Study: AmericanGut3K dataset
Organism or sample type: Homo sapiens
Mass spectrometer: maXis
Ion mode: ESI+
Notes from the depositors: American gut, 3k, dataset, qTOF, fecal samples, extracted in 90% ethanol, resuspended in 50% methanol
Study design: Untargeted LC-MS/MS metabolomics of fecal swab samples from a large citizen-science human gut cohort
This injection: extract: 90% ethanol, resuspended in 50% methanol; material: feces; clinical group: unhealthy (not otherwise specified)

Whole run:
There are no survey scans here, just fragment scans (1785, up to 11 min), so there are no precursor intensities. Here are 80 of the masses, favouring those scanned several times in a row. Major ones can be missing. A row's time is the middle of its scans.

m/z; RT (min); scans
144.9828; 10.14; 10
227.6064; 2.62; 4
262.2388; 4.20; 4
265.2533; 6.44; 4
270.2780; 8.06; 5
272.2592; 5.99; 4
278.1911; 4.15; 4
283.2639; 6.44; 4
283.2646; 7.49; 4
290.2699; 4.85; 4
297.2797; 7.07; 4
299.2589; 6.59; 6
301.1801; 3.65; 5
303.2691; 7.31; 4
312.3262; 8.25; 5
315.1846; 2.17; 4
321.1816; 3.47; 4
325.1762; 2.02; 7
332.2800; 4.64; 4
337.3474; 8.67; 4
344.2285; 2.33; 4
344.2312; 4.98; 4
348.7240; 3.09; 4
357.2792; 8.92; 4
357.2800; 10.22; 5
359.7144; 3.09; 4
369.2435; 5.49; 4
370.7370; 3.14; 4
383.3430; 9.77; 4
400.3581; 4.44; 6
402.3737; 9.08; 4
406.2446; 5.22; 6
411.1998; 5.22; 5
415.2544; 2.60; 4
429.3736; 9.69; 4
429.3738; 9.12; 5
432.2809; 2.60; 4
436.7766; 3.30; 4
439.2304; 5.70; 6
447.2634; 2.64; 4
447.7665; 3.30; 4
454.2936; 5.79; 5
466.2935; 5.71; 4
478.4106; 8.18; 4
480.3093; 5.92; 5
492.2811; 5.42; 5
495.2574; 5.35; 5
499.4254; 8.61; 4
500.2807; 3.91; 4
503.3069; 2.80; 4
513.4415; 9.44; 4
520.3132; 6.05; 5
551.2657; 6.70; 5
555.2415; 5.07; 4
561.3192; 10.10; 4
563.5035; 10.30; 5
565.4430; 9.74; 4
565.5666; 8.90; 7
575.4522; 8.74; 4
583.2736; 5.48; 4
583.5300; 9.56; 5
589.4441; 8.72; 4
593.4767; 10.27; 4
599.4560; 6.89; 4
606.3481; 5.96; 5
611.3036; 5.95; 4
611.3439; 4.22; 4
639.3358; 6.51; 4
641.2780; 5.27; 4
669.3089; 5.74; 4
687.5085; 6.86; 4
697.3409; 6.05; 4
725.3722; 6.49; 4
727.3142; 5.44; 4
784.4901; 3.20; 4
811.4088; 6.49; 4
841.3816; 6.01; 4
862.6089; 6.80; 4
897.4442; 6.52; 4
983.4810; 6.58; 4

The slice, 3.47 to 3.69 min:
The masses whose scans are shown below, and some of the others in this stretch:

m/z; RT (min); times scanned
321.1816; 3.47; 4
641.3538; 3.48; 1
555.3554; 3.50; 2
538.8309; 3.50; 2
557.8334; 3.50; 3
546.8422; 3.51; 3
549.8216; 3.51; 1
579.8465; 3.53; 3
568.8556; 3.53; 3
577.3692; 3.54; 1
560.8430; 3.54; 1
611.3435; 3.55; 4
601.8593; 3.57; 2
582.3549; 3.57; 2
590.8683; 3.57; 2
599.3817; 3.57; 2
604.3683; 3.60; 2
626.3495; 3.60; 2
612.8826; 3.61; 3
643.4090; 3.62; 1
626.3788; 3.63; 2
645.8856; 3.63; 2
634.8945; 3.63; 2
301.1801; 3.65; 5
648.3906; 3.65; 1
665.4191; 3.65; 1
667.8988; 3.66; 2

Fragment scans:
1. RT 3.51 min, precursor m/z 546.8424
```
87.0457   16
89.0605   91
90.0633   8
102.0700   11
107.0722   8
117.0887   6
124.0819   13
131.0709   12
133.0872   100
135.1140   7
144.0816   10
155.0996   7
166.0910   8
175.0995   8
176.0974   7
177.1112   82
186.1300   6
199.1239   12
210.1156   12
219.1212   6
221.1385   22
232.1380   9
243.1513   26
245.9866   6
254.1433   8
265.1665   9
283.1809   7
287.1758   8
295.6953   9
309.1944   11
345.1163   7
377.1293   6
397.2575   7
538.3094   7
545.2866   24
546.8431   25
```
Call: Fragments with one fitting formula: 131.0709 C6H11O3+, 89.0605 C4H9O2+.

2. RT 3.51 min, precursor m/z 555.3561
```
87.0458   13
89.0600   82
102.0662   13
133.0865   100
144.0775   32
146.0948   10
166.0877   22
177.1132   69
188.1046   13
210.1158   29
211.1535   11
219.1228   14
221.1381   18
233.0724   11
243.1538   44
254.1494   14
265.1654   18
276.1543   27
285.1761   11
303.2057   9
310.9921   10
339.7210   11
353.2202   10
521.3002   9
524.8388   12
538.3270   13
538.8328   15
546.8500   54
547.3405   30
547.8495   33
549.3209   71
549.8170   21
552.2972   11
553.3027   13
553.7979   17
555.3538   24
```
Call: Ion formula probably C30H51O9+. This scan alone may not settle the call.

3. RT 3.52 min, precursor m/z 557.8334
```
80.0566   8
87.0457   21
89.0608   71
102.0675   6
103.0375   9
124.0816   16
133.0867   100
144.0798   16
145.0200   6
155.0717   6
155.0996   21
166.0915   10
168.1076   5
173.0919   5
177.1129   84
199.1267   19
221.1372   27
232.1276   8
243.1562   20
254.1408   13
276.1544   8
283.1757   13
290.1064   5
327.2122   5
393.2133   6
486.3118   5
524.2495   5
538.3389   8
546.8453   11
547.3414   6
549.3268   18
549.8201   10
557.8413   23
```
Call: Fragments with one fitting formula: 144.0798 C10H10N+, 133.0867 C6H13O3+.

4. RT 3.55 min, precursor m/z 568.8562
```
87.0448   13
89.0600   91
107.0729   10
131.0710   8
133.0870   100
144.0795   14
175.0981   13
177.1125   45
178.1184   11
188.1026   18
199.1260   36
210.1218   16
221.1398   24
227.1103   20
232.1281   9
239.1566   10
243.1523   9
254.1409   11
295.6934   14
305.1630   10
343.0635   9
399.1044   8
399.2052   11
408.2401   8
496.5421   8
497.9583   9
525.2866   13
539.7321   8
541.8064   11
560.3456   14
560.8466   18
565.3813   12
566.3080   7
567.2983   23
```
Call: Fragments with one fitting formula: 131.0710 C6H11O3+, 89.0600 C4H9O2+, 87.0448 C4H7O2+.

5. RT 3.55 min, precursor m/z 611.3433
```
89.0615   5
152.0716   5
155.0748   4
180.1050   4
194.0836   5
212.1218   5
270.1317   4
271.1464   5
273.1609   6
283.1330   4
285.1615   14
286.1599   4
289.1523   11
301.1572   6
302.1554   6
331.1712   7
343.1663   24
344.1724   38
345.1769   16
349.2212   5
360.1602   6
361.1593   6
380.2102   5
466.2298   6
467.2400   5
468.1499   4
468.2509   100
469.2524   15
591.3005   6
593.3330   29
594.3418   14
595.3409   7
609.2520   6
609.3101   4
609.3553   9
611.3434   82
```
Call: Likely formula C33H46N4O7 ([M+H]+, ion C33H47N4O7+). Estimated probability 0.90. Class: Tetrapyrroles and derivatives. This scan alone may not settle the call.
Assigned peaks: 611.3434 precursor | 594.3418 C33H46N4O6+• | 593.3330 C33H45N4O6+ loss of H2O | 467.2400 C28H35O6+ | 466.2298 C26H32N3O5+ | 360.1602 C23H22NO3+ | 344.1724 C19H24N2O4+• | 301.1572 C22H21O+ | 289.1523 C16H21N2O3+ | 285.1615 C22H21+ | 283.1330 C18H19O3+ | 273.1609 C16H21N2O2+ | 271.1464 C21H19+

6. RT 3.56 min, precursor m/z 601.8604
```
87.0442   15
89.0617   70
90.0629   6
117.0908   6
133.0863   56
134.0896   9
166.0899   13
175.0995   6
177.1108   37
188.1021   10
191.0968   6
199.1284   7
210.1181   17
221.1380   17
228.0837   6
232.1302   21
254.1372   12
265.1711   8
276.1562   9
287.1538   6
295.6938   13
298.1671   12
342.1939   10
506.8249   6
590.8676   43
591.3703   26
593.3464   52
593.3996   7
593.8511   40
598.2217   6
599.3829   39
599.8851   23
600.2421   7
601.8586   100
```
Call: Fragments with one fitting formula: 133.0863 C6H13O3+, 87.0442 C4H7O2+.

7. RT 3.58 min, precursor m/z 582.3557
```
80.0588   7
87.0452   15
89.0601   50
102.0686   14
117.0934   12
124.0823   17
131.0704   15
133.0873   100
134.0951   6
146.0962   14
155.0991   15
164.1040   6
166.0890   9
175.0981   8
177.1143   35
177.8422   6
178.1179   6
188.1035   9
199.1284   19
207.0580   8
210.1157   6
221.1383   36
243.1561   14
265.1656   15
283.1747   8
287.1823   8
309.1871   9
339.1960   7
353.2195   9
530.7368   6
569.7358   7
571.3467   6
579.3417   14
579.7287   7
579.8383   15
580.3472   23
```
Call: Fragments with one fitting formula: 146.0962 C10H12N+, 131.0704 C6H11O3+, 89.0601 C4H9O2+.

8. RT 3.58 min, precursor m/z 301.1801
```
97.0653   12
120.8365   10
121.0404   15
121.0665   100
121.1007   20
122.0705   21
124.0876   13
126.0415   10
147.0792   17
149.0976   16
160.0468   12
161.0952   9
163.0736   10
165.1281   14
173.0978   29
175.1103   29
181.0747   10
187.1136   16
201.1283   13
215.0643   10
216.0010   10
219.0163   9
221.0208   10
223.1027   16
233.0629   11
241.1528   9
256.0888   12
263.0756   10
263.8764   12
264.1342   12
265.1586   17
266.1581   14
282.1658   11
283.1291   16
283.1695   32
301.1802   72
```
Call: Composition C19H25O3+; not identified further. Much of the strong signal is not assigned to this ion.

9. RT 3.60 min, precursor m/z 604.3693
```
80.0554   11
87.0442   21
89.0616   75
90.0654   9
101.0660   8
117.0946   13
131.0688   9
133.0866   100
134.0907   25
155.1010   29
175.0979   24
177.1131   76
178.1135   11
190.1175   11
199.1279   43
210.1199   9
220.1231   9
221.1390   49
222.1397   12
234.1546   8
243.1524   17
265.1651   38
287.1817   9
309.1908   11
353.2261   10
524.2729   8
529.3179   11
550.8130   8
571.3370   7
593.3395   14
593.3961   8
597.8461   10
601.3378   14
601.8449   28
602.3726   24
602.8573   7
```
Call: Ion formula probably C30H54NO11+. This scan alone may not settle the call.

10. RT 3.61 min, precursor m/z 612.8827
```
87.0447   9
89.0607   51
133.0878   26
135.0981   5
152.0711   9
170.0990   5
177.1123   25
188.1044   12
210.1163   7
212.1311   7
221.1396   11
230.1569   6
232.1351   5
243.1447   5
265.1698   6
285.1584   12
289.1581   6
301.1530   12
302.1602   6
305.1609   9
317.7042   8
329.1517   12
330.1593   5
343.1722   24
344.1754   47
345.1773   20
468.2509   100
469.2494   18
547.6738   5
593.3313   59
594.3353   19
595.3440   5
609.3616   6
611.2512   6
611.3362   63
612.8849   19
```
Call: Fragments with one fitting formula: 152.0711 C8H10NO2+, 87.0447 C4H7O2+.

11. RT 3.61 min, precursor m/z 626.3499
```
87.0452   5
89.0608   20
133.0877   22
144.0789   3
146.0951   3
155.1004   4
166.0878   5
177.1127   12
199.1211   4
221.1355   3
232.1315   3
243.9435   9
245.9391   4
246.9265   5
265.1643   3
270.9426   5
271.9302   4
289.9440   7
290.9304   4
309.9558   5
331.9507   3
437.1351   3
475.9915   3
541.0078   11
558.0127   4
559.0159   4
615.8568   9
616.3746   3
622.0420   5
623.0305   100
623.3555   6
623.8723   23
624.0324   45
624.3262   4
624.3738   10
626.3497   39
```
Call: Ion formula probably C30H53NNaO11+. This ion alone may not settle the call. Much of the strong signal is not assigned to this ion.

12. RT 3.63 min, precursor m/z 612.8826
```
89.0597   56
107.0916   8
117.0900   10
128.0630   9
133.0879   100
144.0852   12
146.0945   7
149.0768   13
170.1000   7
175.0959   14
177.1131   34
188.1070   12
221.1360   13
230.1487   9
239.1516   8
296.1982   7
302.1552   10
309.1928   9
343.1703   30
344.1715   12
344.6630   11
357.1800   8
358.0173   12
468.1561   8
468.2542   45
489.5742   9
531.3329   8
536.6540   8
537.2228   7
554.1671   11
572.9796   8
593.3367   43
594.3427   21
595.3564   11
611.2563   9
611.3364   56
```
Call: Fragments with one fitting formula: 89.0597 C4H9O2+.

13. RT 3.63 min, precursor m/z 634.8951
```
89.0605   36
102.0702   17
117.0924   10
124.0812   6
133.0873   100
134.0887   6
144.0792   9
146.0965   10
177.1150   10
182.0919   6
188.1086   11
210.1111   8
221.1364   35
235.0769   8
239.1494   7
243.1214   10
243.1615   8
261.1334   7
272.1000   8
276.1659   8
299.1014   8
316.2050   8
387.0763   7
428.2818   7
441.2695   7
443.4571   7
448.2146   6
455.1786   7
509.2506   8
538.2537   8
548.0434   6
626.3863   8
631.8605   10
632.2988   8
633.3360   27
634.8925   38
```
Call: Fragments with one fitting formula: 146.0965 C10H12N+, 89.0605 C4H9O2+.

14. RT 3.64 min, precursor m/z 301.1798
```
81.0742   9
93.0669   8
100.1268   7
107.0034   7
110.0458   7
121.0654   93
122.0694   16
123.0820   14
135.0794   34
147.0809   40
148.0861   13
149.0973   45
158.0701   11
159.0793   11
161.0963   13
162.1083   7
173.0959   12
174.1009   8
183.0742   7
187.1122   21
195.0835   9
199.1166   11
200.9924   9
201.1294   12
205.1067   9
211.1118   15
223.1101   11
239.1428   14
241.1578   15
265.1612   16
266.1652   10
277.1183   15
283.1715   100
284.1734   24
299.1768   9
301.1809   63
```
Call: Likely formula C19H24O3 ([M+H]+, ion C19H25O3+). Estimated probability 0.95. Class: Steroids and steroid derivatives.
Assigned peaks: 301.1809 precursor | 241.1578 C17H21O+ loss of C2H4O2 | 239.1428 C17H19O+ loss of C2H6O2 | 223.1101 C16H15O+ | 211.1118 C15H15O+ loss of C4H10O2 | 187.1122 C13H15O+ | 173.0959 C12H13O+ | 161.0963 C11H13O+ | 159.0793 C11H11O+ | 147.0809 C10H11O+ | 135.0794 C9H11O+ | 121.0654 C8H9O+
Chance of each structure for C19H24O3 [M+H]+: CC12C=CC(=O)C=C1CCC1C2C(O)CC2(C)C(=O)CCC12 (0.14) | CC12C=CC(=O)CC1=CC(O)C1C2CCC2(C)C(=O)CCC12 (0.04) | CC12C=CC(=O)C=C1CCC1C2CC(O)C2(C)C(=O)CCC12 (0.03) | 14-Hydroxyandrosta-1,4-diene-3,17-dione, CC12C=CC(=O)C=C1CCC1C2CCC2(C)C(=O)CCC12O (0.03) | not listed (0.76)

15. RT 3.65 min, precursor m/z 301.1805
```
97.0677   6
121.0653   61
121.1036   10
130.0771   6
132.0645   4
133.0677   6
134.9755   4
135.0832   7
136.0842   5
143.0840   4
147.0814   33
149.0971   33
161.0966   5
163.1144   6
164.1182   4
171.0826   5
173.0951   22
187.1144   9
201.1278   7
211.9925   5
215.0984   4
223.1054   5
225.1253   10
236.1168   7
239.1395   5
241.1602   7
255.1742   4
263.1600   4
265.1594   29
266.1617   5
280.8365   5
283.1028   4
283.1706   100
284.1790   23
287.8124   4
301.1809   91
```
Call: Composition C19H25O3+; not identified further. This scan alone may not settle the call.

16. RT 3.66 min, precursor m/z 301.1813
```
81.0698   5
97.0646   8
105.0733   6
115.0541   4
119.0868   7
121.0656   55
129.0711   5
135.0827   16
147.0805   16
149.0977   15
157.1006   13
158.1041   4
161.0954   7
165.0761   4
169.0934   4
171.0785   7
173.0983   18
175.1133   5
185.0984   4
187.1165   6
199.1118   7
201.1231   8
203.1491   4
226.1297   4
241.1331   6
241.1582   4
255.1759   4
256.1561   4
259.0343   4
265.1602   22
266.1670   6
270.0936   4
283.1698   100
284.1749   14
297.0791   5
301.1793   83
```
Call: Composition C19H25O3+; not identified further. This scan alone may not settle the call.

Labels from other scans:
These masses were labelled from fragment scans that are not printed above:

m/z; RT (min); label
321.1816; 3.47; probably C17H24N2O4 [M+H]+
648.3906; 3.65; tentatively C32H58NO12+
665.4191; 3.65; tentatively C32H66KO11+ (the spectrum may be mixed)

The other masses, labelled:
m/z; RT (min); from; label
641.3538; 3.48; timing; probably [2M+H]+ of the molecule that gives 321.1816 (C17H24N2O4)
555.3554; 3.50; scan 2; tentatively C30H51O9+, in a PEG-type series, so probably a contaminant
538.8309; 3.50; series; likely a PEG-type polymer or detergent, in a series with steps of C2H4O
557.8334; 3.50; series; likely a PEG-type polymer or detergent, in a series with steps of C2H4O
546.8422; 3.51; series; likely a PEG-type polymer or detergent, in a series with steps of C2H4O
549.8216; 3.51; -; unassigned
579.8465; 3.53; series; likely a PEG-type polymer or detergent, in a series with steps of C2H4O
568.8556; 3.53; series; likely a PEG-type polymer or detergent, in a series with steps of C2H4O
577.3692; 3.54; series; likely a PEG-type polymer or detergent, in a series with steps of C2H4O
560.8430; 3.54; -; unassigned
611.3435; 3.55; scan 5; probably C33H46N4O7 [M+H]+
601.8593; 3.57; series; likely a PEG-type polymer or detergent, in a series with steps of C2H4O
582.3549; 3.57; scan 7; unassigned
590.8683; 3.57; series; likely a PEG-type polymer or detergent, in a series with steps of C2H4O
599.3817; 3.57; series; likely a PEG-type polymer or detergent, in a series with steps of C2H4O
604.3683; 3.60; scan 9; tentatively C30H54NO11+
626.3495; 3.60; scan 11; tentatively C30H53NNaO11+ (the spectrum may be mixed)
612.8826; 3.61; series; likely a PEG-type polymer or detergent, in a series with steps of C2H4O
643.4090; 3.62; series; likely a PEG-type polymer or detergent, in a series with steps of C2H4O
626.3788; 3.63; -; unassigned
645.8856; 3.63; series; likely a PEG-type polymer or detergent, in a series with steps of C2H4O
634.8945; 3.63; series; likely a PEG-type polymer or detergent, in a series with steps of C2H4O
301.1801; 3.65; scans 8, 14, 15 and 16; probably C19H24O3 [M+H]+
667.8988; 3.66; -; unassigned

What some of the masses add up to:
- At 3.47 min, 2 masses probably come from one molecule, C17H24N2O4: 321.1816 [M+H]+ and 641.3538 [2M+H]+.